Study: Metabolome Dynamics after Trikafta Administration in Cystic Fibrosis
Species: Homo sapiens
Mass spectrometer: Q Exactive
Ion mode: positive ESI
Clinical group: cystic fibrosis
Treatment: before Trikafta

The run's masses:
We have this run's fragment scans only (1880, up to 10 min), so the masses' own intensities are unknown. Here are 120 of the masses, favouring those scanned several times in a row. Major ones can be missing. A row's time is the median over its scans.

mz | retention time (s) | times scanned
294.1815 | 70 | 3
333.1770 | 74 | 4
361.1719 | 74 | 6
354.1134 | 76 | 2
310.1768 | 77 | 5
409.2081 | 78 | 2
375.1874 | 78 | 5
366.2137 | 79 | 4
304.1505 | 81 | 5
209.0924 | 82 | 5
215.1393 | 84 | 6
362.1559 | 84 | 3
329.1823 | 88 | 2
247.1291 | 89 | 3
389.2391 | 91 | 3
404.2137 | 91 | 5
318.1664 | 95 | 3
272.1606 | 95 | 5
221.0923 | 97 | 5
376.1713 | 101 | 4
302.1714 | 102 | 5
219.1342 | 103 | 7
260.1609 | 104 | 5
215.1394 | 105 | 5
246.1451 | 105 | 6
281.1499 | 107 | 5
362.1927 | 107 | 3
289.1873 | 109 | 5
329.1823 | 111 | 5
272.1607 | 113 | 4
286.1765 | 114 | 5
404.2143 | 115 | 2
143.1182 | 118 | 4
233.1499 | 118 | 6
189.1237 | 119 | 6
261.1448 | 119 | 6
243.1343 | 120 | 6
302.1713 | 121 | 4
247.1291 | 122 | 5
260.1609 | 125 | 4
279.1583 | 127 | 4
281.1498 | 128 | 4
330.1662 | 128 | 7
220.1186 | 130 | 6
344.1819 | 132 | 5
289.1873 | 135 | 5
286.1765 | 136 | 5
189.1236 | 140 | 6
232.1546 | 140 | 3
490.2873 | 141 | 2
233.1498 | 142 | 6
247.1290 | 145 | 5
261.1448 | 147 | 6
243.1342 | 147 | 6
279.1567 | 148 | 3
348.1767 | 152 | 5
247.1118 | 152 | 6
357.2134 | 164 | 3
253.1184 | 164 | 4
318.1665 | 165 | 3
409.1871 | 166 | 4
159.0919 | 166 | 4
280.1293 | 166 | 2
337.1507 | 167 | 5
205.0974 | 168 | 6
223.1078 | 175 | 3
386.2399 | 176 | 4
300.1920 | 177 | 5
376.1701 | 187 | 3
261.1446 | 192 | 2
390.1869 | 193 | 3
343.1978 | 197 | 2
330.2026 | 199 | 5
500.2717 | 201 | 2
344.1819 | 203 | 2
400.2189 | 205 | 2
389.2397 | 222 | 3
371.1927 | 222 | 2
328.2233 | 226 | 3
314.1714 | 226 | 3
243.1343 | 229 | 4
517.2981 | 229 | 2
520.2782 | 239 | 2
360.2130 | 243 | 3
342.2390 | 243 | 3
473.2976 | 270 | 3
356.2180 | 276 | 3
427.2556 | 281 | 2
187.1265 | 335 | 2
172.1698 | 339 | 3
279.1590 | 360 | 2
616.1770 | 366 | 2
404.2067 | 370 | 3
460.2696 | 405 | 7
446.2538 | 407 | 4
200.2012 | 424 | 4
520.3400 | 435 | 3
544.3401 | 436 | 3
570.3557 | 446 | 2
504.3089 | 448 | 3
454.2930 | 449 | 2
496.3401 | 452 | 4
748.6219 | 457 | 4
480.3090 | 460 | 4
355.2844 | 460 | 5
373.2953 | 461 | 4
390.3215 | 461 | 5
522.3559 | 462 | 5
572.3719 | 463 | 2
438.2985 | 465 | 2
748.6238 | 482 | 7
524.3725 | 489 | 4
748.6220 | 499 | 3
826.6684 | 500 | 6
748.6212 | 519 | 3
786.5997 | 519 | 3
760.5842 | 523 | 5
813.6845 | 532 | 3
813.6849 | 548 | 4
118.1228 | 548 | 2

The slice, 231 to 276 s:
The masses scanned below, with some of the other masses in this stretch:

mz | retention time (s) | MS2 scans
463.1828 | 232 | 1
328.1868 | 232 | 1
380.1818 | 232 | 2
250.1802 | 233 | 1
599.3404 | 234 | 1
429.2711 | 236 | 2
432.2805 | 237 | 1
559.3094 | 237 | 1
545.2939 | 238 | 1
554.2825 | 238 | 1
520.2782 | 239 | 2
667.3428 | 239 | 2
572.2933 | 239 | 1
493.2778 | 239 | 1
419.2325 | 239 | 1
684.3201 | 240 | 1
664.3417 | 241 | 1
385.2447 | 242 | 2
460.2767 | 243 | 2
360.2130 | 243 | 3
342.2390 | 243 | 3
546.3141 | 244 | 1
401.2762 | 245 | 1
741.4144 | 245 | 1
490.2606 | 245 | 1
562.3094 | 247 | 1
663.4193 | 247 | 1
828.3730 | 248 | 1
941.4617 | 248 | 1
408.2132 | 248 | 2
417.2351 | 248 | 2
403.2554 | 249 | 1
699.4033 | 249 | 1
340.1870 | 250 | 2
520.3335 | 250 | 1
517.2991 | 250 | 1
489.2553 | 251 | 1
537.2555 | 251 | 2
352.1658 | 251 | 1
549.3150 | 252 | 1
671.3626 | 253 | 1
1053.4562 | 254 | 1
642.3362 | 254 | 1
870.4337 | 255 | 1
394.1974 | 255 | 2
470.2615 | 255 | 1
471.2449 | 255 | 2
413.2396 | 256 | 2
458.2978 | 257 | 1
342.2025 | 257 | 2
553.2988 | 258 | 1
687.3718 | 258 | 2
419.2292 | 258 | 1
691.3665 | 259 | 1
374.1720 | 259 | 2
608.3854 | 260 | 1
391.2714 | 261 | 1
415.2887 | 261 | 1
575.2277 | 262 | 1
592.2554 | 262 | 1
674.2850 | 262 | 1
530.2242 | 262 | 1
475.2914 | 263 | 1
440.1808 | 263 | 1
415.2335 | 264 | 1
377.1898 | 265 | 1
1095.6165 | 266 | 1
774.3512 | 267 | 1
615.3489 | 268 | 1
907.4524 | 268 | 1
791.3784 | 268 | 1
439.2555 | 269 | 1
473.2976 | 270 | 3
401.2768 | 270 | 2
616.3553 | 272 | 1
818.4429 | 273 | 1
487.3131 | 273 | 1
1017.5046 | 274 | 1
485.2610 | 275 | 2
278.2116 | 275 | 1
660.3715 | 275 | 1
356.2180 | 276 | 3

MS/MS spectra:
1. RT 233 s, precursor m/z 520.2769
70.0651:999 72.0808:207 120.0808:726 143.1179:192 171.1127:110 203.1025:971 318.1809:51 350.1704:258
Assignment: Likely formula C25H37N5O7 ([M+H]+, ion C25H38N5O7+). Confidence 1.00. Class: Polypeptides.
Annotated peaks:
350.1704 C17H24N3O5+
318.1809 C17H24N3O3+
203.1025 C8H15N2O4+
171.1127 C8H15N2O2+
143.1179 C7H15N2O+
120.0808 C8H10N+
72.0808 C4H10N+
70.0651 C4H8N+
Possible structures for C25H37N5O7 [M+H]+ (probability):
CC(N)C(=O)NC(C(=O)NC(Cc1ccccc1)C(=O)N1CCCC1C(=O)NC(CO)C(=O)O)C(C)C (in silico) 0.14
something else 0.86

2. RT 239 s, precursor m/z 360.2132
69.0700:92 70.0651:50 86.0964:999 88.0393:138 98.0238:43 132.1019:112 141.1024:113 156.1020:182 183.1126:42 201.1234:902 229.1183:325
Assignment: Likely formula C16H29N3O6 ([M+H]+, ion C16H30N3O6+). Confidence 0.98.
Annotated peaks:
229.1183 C10H17N2O4+
201.1234 C9H17N2O3+
183.1126 C9H15N2O2+
156.1020 C8H14NO2+
141.1024 C7H13N2O+
132.1019 C6H14NO2+
98.0238 C4H4NO2+
88.0393 C3H6NO2+
86.0964 C5H12N+
70.0651 C4H8N+
69.0700 C5H9+
Possible structures for C16H29N3O6 [M+H]+ (probability):
Ile-Asp-Ile, CCC(C)C(N)C(=O)NC(CC(=O)O)C(=O)NC(C(=O)O)C(C)CC 0.13
Leu-Asp-Ile, CCC(C)C(NC(=O)C(CC(=O)O)NC(=O)C(N)CC(C)C)C(=O)O 0.08
Ile-Asp-Leu, CCC(C)C(N)C(=O)NC(CC(=O)O)C(=O)NC(CC(C)C)C(=O)O 0.06
Leu-Asp-Leu, CC(C)CC(N)C(=O)NC(CC(=O)O)C(=O)NC(CC(C)C)C(=O)O 0.06
something else 0.67

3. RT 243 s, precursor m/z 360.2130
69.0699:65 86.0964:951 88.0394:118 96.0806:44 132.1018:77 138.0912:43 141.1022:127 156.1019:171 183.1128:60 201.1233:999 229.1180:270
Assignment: Likely formula C16H29N3O6 ([M+H]+, ion C16H30N3O6+). Confidence 0.98.
Annotated peaks:
229.1180 C10H17N2O4+
201.1233 C9H17N2O3+
183.1128 C9H15N2O2+
156.1019 C8H14NO2+
141.1022 C7H13N2O+
138.0912 C8H12NO+
132.1018 C6H14NO2+
96.0806 C6H10N+
88.0394 C3H6NO2+
86.0964 C5H12N+
69.0699 C5H9+
Possible structures for C16H29N3O6 [M+H]+ (probability):
Asp-Ile-Ile, CCC(C)C(NC(=O)C(NC(=O)C(N)CC(=O)O)C(C)CC)C(=O)O 0.11
Asp-Leu-Ile, CCC(C)C(NC(=O)C(CC(C)C)NC(=O)C(N)CC(=O)O)C(=O)O 0.08
Asp-Leu-Leu, CC(C)CC(NC(=O)C(CC(C)C)NC(=O)C(N)CC(=O)O)C(=O)O 0.07
Asp-Ile-Leu, CCC(C)C(NC(=O)C(N)CC(=O)O)C(=O)NC(CC(C)C)C(=O)O 0.07
something else 0.67

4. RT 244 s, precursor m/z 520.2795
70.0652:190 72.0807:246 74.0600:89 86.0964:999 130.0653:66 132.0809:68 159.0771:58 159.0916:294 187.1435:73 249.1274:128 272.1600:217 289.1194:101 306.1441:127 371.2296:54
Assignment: Likely formula C25H37N5O7 ([M+H]+, ion C25H38N5O7+). This scan alone may not settle the call. Confidence 0.83.
Annotated peaks:
371.2296 C17H31N4O5+
306.1441 C15H20N3O4+
289.1194 C15H17N2O4+
272.1600 C12H22N3O4+
249.1274 C18H17O+
187.1435 C9H19N2O2+
159.0916 C10H11N2+
159.0771 C6H11N2O3+
132.0809 C9H10N+
130.0653 C9H8N+
86.0964 C5H12N+
74.0600 C3H8NO+
72.0807 C4H10N+
70.0652 C4H8N+
Possible structures for C25H37N5O7 [M+H]+ (probability):
CC(N)C(=O)NC(C(=O)NC(Cc1ccccc1)C(=O)N1CCCC1C(=O)NC(CO)C(=O)O)C(C)C (in silico) 0.11
something else 0.89

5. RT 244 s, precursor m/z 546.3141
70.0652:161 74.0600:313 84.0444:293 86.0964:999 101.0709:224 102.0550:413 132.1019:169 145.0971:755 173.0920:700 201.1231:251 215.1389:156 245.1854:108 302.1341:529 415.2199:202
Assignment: Best ion formula, uncertain: C24H44N5O9+. Confidence 0.65.
Annotated peaks:
302.1341 C12H20N3O6+
245.1854 C12H25N2O3+
215.1389 C10H19N2O3+
201.1231 C9H17N2O3+
173.0920 C7H13N2O3+
145.0971 C6H13N2O2+
132.1019 C6H14NO2+
102.0550 C4H8NO2+
101.0709 C4H9N2O+
86.0964 C5H12N+
84.0444 C4H6NO+
74.0600 C3H8NO+
70.0652 C4H8N+

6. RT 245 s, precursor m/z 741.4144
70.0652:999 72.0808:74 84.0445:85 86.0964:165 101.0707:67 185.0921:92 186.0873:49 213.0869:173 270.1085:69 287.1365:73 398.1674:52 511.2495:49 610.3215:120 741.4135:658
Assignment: By mass alone: 101.0707 C4H9N2O+, 86.0964 C5H12N+, 84.0445 C4H6NO+, 72.0808 C4H10N+, 70.0652 C4H8N+. Often a marker: 86.0964 (leucine or isoleucine immonium), 70.0652 (proline immonium); isomers are possible.

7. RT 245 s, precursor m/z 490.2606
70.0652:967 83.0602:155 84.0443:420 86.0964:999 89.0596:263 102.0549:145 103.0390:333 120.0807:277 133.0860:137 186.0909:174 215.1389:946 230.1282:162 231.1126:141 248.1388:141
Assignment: By mass alone: 133.0860 C6H13O3+, 120.0807 C8H10N+, 103.0390 C4H7O3+, 102.0549 C4H8NO2+, 89.0596 C4H9O2+, 86.0964 C5H12N+, 84.0443 C4H6NO+, 83.0602 C4H7N2+, 70.0652 C4H8N+. Often a marker: 120.0807 (phenylalanine immonium), 89.0596 (polyethylene glycol unit), 86.0964 (leucine or isoleucine immonium); isomers are possible.

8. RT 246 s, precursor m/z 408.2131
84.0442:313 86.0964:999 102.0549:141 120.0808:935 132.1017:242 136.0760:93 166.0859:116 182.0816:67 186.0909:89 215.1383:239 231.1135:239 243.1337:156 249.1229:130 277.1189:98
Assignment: Likely formula C20H29N3O6 ([M+H]+, ion C20H30N3O6+). Confidence 0.98.
Annotated peaks:
277.1189 C14H17N2O4+
249.1229 C13H17N2O3+
243.1337 C11H19N2O4+
231.1135 C13H15N2O2+
215.1383 C10H19N2O3+
186.0909 C12H12NO+
182.0816 C9H12NO3+
166.0859 C9H12NO2+
136.0760 C8H10NO+
132.1017 C6H14NO2+
120.0808 C8H10N+
102.0549 C4H8NO2+
86.0964 C5H12N+
84.0442 C4H6NO+
Possible structures for C20H29N3O6 [M+H]+ (probability):
Glu-Phe-Ile, CCC(C)C(NC(=O)C(Cc1ccccc1)NC(=O)C(N)CCC(=O)O)C(=O)O 0.10
Glu-Ile-Phe, CCC(C)C(NC(=O)C(N)CCC(=O)O)C(=O)NC(Cc1ccccc1)C(=O)O 0.07
something else 0.83

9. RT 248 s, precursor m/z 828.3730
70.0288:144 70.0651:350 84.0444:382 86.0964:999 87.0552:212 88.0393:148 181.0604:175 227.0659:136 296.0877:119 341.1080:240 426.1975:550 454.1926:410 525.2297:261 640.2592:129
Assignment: By mass alone: 88.0393 C3H6NO2+, 87.0552 C3H7N2O+, 86.0964 C5H12N+, 84.0444 C4H6NO+, 70.0651 C4H8N+, 70.0288 C3H4NO+. Often a marker: 86.0964 (leucine or isoleucine immonium), 84.0444 (glutamate or glutamine fragment), 70.0651 (proline immonium); isomers are possible.

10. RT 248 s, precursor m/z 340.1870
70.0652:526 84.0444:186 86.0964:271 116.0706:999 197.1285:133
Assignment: Tentatively CCC(C)C(NC(=O)C1CCC(=O)N1)C(=O)N1CCCC1C(=O)O or a related isomer (C16H25N3O5, [M+H]+). Confidence 0.60.
Annotated peaks:
197.1285 C10H17N2O2+
116.0706 C5H10NO2+
86.0964 C5H12N+
84.0444 C4H6NO+
70.0652 C4H8N+

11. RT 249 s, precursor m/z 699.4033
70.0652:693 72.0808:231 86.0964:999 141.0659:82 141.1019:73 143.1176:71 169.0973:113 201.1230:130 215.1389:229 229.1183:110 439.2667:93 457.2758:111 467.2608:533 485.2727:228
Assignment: By mass alone: 169.0973 C8H13N2O2+, 143.1176 C7H15N2O+, 141.1019 C7H13N2O+, 141.0659 C6H9N2O2+, 86.0964 C5H12N+, 72.0808 C4H10N+, 70.0652 C4H8N+. Often a marker: 86.0964 (leucine or isoleucine immonium), 70.0652 (proline immonium); isomers are possible.

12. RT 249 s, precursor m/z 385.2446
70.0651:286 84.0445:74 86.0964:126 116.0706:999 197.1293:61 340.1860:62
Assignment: Likely formula C18H32N4O5 ([M+H]+, ion C18H33N4O5+). Confidence 0.88.
Annotated peaks:
340.1860 C16H26N3O5+ (C2H7N lost)
197.1293 C10H17N2O2+
116.0706 C5H10NO2+
86.0964 C5H12N+
84.0445 C4H6NO+
70.0651 C4H8N+

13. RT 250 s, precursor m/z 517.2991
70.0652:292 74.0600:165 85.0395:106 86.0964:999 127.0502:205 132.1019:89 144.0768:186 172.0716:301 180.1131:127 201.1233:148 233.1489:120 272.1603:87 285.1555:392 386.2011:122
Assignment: By mass alone: 172.0716 C6H10N3O3+, 144.0768 C5H10N3O2+, 132.1019 C6H14NO2+, 127.0502 C5H7N2O2+, 86.0964 C5H12N+, 85.0395 C3H5N2O+, 74.0600 C3H8NO+, 70.0652 C4H8N+. Often a marker: 86.0964 (leucine or isoleucine immonium), 70.0652 (proline immonium); isomers are possible.

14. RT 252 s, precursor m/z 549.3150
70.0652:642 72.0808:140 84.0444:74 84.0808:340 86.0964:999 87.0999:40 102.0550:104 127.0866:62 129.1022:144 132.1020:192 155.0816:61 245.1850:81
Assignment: By mass alone: 155.0816 C7H11N2O2+, 132.1020 C6H14NO2+, 129.1022 C6H13N2O+, 127.0866 C6H11N2O+, 102.0550 C4H8NO2+, 86.0964 C5H12N+, 84.0808 C5H10N+, 84.0444 C4H6NO+, 72.0808 C4H10N+, 70.0652 C4H8N+. Often a marker: 86.0964 (leucine or isoleucine immonium), 84.0808 (lysine or pipecolate immonium), 70.0652 (proline immonium); isomers are possible.

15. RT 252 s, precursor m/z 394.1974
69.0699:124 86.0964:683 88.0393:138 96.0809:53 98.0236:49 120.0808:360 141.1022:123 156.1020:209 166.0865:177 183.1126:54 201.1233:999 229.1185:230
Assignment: Tentatively Asp-Ile-Phe, CCC(C)C(NC(=O)C(N)CC(=O)O)C(=O)NC(Cc1ccccc1)C(=O)O or a related isomer (C19H27N3O6, [M+H]+). Confidence 0.52.
Annotated peaks:
229.1185 C10H17N2O4+
201.1233 C9H17N2O3+
183.1126 C9H15N2O2+
166.0865 C9H12NO2+
156.1020 C8H14NO2+
141.1022 C7H13N2O+
120.0808 C8H10N+
98.0236 C4H4NO2+
96.0809 C6H10N+
88.0393 C3H6NO2+
86.0964 C5H12N+
69.0699 C5H9+

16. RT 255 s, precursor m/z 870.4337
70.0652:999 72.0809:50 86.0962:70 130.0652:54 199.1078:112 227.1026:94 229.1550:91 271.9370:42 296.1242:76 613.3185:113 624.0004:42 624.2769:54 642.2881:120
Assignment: By mass alone: 130.0652 C9H8N+, 86.0962 C5H12N+, 72.0809 C4H10N+, 70.0652 C4H8N+. Often a marker: 70.0652 (proline immonium); isomers are possible.

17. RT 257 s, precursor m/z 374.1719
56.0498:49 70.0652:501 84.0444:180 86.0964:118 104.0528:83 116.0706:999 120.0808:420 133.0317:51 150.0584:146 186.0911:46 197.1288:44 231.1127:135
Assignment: Tentatively O=C1CCC(C(=O)NC(Cc2ccccc2)C(=O)N2CCCC2C(=O)O)N1 or a related isomer (C19H23N3O5, [M+H]+). This scan alone may not settle the call. Confidence 0.53.
Annotated peaks:
231.1127 C13H15N2O2+
197.1288 C10H17N2O2+
186.0911 C12H12NO+
120.0808 C8H10N+
116.0706 C5H10NO2+
86.0964 C5H12N+
84.0444 C4H6NO+
70.0652 C4H8N+
56.0498 C3H6N+

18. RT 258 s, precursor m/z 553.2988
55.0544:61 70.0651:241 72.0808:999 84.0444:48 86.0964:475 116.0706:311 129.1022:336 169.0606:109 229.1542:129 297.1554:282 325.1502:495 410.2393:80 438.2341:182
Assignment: Likely formula C25H40N6O8 ([M+H]+, ion C25H41N6O8+). Confidence 0.86. Class: Polypeptides.
Annotated peaks:
438.2341 C20H32N5O6+
410.2393 C19H32N5O5+
325.1502 C14H21N4O5+
229.1542 C11H21N2O3+
169.0606 C7H9N2O3+
129.1022 C6H13N2O+
116.0706 C5H10NO2+
86.0964 C5H12N+
84.0444 C4H6NO+
72.0808 C4H10N+
70.0651 C4H8N+
55.0544 C4H7+
Possible structures for C25H40N6O8 [M+H]+ (probability):
CC(C)CC(NC(=O)C(NC(=O)CNC(=O)CNC(=O)C1CCC(=O)N1)C(C)C)C(=O)N1CCCC1C(=O)O (in silico) 0.07
CCC(C)C(NC(=O)C(NC(=O)CNC(=O)CNC(=O)C1CCC(=O)N1)C(C)C)C(=O)N1CCCC1C(=O)O (in silico) 0.05
something else 0.88

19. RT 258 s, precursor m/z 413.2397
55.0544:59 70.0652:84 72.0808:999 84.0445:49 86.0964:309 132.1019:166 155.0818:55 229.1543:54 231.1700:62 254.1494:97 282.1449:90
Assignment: Likely formula C19H32N4O6 ([M+H]+, ion C19H33N4O6+). Confidence 0.82.
Annotated peaks:
282.1449 C13H20N3O4+
254.1494 C12H20N3O3+
231.1700 C11H23N2O3+
229.1543 C11H21N2O3+
155.0818 C7H11N2O2+
132.1019 C6H14NO2+
86.0964 C5H12N+
84.0445 C4H6NO+
72.0808 C4H10N+
70.0652 C4H8N+
55.0544 C4H7+

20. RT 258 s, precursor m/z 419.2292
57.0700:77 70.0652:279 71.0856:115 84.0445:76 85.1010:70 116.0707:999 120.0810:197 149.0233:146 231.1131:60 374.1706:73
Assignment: Tentatively CC(C)CC(NC(=O)C(Cc1c[nH]c2ccccc12)NC(=O)C(N)C(C)O)C(=O)O or a related isomer (C21H30N4O5, [M+H]+). This scan alone may not settle the call. Confidence 0.52.
Annotated peaks:
374.1706 C19H24N3O5+ (C2H7N lost)
231.1131 C13H15N2O2+
149.0233 C8H5O3+
120.0810 C8H10N+
116.0707 C5H10NO2+
85.1010 C6H13+
84.0445 C4H6NO+
71.0856 C5H11+
70.0652 C4H8N+
57.0700 C4H9+

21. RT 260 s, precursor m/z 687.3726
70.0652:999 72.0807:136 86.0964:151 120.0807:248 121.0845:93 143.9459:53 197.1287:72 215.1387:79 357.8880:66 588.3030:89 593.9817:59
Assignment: Best ion formula, uncertain: C34H51N6O9+. Confidence 0.55.
Annotated peaks:
588.3030 C29H42N5O8+ (C5H9NO lost)
215.1387 C10H19N2O3+
197.1287 C10H17N2O2+
120.0807 C8H10N+
86.0964 C5H12N+
72.0807 C4H10N+
70.0652 C4H8N+

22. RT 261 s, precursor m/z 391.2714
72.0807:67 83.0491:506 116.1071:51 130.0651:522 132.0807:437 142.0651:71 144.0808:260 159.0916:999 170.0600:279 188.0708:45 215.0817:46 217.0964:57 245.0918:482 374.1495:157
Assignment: By mass alone: 159.0916 C10H11N2+, 144.0808 C10H10N+, 142.0651 C10H8N+, 132.0807 C9H10N+, 130.0651 C9H8N+, 116.1071 C6H14NO+, 83.0491 C5H7O+, 72.0807 C4H10N+. Often a marker: 159.0916 (tryptophan immonium), 130.0651 (indole methylene); isomers are possible.

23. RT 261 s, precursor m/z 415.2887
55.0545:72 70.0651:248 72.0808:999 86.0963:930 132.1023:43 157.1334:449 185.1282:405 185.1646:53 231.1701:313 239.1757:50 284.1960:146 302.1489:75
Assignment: By mass alone: 157.1334 C8H17N2O+, 86.0963 C5H12N+, 72.0808 C4H10N+, 70.0651 C4H8N+, 55.0545 C4H7+. Often a marker: 86.0963 (leucine or isoleucine immonium), 70.0651 (proline immonium); isomers are possible.

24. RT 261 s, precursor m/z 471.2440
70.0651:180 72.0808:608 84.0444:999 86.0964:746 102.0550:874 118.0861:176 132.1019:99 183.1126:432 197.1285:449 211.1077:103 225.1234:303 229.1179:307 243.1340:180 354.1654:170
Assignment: Likely formula C21H34N4O8 ([M+H]+, ion C21H35N4O8+). Confidence 0.80.
Annotated peaks:
354.1654 C16H24N3O6+
243.1340 C11H19N2O4+
229.1179 C10H17N2O4+
225.1234 C11H17N2O3+
211.1077 C10H15N2O3+
197.1285 C10H17N2O2+
183.1126 C9H15N2O2+
132.1019 C6H14NO2+
118.0861 C5H12NO2+
102.0550 C4H8NO2+
86.0964 C5H12N+
84.0444 C4H6NO+
72.0808 C4H10N+
70.0651 C4H8N+

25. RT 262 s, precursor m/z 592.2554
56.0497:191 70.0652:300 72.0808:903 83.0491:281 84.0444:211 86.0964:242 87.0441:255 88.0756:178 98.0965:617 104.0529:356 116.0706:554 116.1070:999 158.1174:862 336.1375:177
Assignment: The ion is C26H38N7O7S+. Another ion of the same compound would help confirm this. Confidence 0.93.
Annotated peaks:
158.1174 C8H16NO2+
116.1070 C6H14NO+
116.0706 C5H10NO2+
104.0529 C4H10NS+
98.0965 C6H12N+
88.0756 C4H10NO+
87.0441 C4H7O2+
86.0964 C5H12N+
84.0444 C4H6NO+
83.0491 C5H7O+
72.0808 C4H10N+
70.0652 C4H8N+
56.0497 C3H6N+

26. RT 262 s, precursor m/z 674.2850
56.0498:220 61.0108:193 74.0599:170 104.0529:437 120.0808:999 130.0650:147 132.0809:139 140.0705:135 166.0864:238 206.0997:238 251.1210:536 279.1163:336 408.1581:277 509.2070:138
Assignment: Likely formula C32H43N5O9S ([M+H]+, ion C32H44N5O9S+). Confidence 0.98.
Annotated peaks:
408.1581 C19H26N3O5S+
251.1210 C13H19N2OS+
206.0997 C12H16NS+
166.0864 C9H12NO2+
140.0705 C7H10NO2+
132.0809 C9H10N+
130.0650 C9H8N+
120.0808 C8H10N+
104.0529 C4H10NS+
74.0599 C3H8NO+
61.0108 C2H5S+
56.0498 C3H6N+
Possible structures for C32H43N5O9S [M+H]+ (probability):
CSCCC(N)C(=O)NC(Cc1ccccc1)C(=O)NC(CCC(=O)O)C(=O)NC(C(=O)NC(Cc1ccccc1)C(=O)O)C(C)O (in silico) 0.21
something else 0.79

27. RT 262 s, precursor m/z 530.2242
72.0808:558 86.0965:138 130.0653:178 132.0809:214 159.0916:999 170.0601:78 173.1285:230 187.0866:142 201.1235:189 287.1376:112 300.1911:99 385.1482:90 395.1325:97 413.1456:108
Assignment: Likely formula C25H31N5O8 ([M+H]+, ion C25H32N5O8+). Confidence 0.85.
Annotated peaks:
413.1456 C20H21N4O6+
300.1911 C14H26N3O4+
287.1376 C14H17N5O2+•
201.1235 C9H17N2O3+
187.0866 C11H11N2O+
173.1285 C8H17N2O2+
170.0601 C11H8NO+
159.0916 C10H11N2+
132.0809 C9H10N+
130.0653 C9H8N+
86.0965 C5H12N+
72.0808 C4H10N+
Possible structures (probability):
CC(C)C(NC(=O)C(Cc1c[nH]c2ccccc12)NC(=O)C(CC(=O)O)NC(=O)C1CCC(=O)N1)C(=O)O as [M+H]+ (in silico) 0.12
CC(C)C(NC(=O)C(Cc1c[nH]c2ccccc12)NC(=O)C(CC(=O)O)NC(=O)C(N)CCC(=O)O)C(=O)O as [M+H-H2O]+ (in silico) 0.04
something else 0.84

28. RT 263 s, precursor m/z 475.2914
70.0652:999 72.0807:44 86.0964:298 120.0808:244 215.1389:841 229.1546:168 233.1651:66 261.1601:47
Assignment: The ion is C25H39N4O5+. Confidence 0.98. Class: Polypeptides.
Annotated peaks:
261.1601 C15H21N2O2+
233.1651 C14H21N2O+
229.1546 C11H21N2O3+
215.1389 C10H19N2O3+
120.0808 C8H10N+
86.0964 C5H12N+
72.0807 C4H10N+
70.0652 C4H8N+

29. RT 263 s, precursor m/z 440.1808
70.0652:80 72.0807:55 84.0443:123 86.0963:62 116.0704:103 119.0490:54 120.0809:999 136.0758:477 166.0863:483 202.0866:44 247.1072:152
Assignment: By mass alone: 136.0758 C8H10NO+, 120.0809 C8H10N+, 116.0704 C5H10NO2+, 86.0963 C5H12N+, 84.0443 C4H6NO+, 72.0807 C4H10N+, 70.0652 C4H8N+. Often a marker: 136.0758 (tyrosine immonium), 120.0809 (phenylalanine immonium); isomers are possible.

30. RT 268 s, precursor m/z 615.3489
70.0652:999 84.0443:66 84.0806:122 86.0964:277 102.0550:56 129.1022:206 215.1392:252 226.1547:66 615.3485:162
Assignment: Best ion formula, uncertain: C31H47N6O7+. Confidence 0.62.
Annotated peaks:
615.3485 precursor
226.1547 C11H20N3O2+
215.1392 C10H19N2O3+
129.1022 C6H13N2O+
102.0550 C4H8NO2+
86.0964 C5H12N+
84.0806 C5H10N+
84.0443 C4H6NO+
70.0652 C4H8N+

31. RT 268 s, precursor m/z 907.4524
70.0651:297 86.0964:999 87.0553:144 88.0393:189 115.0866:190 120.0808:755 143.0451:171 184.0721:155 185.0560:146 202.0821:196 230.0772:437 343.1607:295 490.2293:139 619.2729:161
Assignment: Likely formula C40H62N10O14 ([M+H]+, ion C40H63N10O14+). Confidence 0.78.
Annotated peaks:
230.0772 C8H12N3O5+
202.0821 C7H12N3O4+
143.0451 C5H7N2O3+
120.0808 C8H10N+
115.0866 C5H11N2O+
88.0393 C3H6NO2+
87.0553 C3H7N2O+
86.0964 C5H12N+
70.0651 C4H8N+

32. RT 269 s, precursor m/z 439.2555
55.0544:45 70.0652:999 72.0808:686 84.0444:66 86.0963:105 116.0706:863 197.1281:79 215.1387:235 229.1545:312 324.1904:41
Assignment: Likely formula C21H34N4O6 ([M+H]+, ion C21H35N4O6+). Confidence 0.75.
Annotated peaks:
229.1545 C11H21N2O3+
215.1387 C10H19N2O3+
197.1281 C10H17N2O2+
116.0706 C5H10NO2+
86.0963 C5H12N+
84.0444 C4H6NO+
72.0808 C4H10N+
70.0652 C4H8N+
55.0544 C4H7+
Possible structures for C21H34N4O6 [M+H]+ (probability):
CC(C)CC(NC(=O)C(NC(=O)C1CCC(=O)N1)C(C)C)C(=O)N1CCCC1C(=O)O (in silico) 0.06
CCC(C)C(NC(=O)C(NC(=O)C1CCC(=O)N1)C(C)C)C(=O)N1CCCC1C(=O)O (in silico) 0.05
something else 0.89

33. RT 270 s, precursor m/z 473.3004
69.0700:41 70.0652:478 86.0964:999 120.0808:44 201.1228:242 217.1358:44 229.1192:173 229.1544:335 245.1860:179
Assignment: By mass alone: 86.0964 C5H12N+, 70.0652 C4H8N+. Often a marker: 86.0964 (leucine or isoleucine immonium), 70.0652 (proline immonium); isomers are possible.

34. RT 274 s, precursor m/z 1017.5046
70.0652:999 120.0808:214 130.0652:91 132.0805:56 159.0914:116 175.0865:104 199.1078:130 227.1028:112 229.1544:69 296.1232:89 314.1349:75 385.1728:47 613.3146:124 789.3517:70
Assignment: By mass alone: 159.0914 C10H11N2+, 132.0805 C9H10N+, 130.0652 C9H8N+, 120.0808 C8H10N+, 70.0652 C4H8N+. Often a marker: 120.0808 (phenylalanine immonium), 70.0652 (proline immonium); isomers are possible.

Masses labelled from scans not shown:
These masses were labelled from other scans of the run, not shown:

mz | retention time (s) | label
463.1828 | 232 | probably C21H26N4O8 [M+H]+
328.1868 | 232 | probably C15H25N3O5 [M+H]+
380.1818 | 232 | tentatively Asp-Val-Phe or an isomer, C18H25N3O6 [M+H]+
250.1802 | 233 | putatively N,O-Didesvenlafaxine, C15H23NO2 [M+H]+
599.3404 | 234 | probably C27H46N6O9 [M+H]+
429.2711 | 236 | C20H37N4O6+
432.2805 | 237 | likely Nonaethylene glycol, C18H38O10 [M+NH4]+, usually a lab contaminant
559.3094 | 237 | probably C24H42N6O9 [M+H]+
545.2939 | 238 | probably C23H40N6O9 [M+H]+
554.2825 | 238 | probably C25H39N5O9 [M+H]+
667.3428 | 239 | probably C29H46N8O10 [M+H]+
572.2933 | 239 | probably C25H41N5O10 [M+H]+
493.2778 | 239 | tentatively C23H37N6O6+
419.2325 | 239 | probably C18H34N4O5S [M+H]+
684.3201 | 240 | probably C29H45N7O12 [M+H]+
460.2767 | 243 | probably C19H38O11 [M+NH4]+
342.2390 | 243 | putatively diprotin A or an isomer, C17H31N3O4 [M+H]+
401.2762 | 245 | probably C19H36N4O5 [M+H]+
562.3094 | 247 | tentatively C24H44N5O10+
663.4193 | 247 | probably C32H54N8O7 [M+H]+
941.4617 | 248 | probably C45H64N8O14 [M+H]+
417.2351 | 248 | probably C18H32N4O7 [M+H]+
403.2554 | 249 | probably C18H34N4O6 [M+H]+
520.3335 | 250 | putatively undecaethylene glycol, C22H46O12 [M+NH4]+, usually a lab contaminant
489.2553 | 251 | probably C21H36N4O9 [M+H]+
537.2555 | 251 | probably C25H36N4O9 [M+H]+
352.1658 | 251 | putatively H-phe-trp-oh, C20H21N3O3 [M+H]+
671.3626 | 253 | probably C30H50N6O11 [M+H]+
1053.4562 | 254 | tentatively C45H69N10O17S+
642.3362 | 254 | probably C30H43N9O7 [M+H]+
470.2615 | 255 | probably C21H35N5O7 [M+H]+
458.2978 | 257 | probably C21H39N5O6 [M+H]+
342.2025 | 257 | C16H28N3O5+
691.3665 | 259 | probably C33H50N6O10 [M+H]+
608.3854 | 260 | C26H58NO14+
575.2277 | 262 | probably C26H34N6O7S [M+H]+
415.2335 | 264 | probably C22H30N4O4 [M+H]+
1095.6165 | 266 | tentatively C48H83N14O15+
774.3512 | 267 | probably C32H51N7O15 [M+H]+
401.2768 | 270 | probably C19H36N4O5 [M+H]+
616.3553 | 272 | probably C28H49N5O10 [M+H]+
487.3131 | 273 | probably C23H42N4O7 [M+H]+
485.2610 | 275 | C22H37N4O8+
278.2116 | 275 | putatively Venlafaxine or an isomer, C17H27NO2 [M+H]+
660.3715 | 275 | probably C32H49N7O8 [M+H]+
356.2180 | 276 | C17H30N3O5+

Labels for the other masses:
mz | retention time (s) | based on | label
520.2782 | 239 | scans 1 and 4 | probably C25H37N5O7 [M+H]+
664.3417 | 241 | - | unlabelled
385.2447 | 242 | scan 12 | probably C18H32N4O5 [M+H]+
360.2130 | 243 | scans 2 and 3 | probably C16H29N3O6 [M+H]+
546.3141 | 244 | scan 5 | tentatively C24H44N5O9+
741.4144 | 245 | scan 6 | unlabelled
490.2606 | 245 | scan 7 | unlabelled
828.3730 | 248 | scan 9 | unlabelled
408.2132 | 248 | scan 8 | probably C20H29N3O6 [M+H]+
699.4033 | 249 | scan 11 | unlabelled
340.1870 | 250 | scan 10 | tentatively CCC(C)C(NC(=O)C1CCC(=O)N1)C(=O)N1CCCC1C(=O)O or an isomer, C16H25N3O5 [M+H]+
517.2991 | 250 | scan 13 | unlabelled
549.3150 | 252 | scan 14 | unlabelled
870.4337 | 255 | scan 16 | unlabelled
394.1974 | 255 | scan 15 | tentatively Asp-Ile-Phe or an isomer, C19H27N3O6 [M+H]+
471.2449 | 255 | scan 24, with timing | probably [M+H-H2O]+ of the molecule that gives 489.2553 (C21H36N4O9)
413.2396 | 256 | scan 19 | probably C19H32N4O6 [M+H]+
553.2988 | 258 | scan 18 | probably C25H40N6O8 [M+H]+
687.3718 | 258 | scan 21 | tentatively C34H51N6O9+
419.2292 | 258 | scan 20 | tentatively CC(C)CC(NC(=O)C(Cc1c[nH]c2ccccc12)NC(=O)C(N)C(C)O)C(=O)O or an isomer, C21H30N4O5 [M+H]+
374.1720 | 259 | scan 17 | tentatively O=C1CCC(C(=O)NC(Cc2ccccc2)C(=O)N2CCCC2C(=O)O)N1 or an isomer, C19H23N3O5 [M+H]+
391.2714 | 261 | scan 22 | unlabelled
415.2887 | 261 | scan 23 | unlabelled
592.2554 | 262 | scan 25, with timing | probably [M+NH4]+ of the molecule that gives 575.2277 (C26H34N6O7S)
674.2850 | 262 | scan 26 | probably C32H43N5O9S [M+H]+
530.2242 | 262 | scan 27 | probably C25H31N5O8 [M+H]+
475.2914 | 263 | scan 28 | C25H39N4O5+
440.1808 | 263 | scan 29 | unlabelled
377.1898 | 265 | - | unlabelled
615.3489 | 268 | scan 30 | tentatively C31H47N6O7+
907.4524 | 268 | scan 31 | probably C40H62N10O14 [M+H]+
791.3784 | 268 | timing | probably [M+NH4]+ of the molecule that gives 774.3512 (C32H51N7O15)
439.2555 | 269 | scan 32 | probably C21H34N4O6 [M+H]+
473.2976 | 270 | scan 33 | unlabelled
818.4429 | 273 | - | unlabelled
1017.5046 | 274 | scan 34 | unlabelled

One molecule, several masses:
- At 251 s, 2 masses probably come from one molecule, C21H36N4O9: 489.2553 [M+H]+ and 471.2449 [M+H-H2O]+.
- At 262 s, 2 masses probably come from one molecule, C26H34N6O7S: 575.2277 [M+H]+ and 592.2554 [M+NH4]+.
- At 267 s, 2 masses probably come from one molecule, C32H51N7O15: 774.3512 [M+H]+ and 791.3784 [M+NH4]+.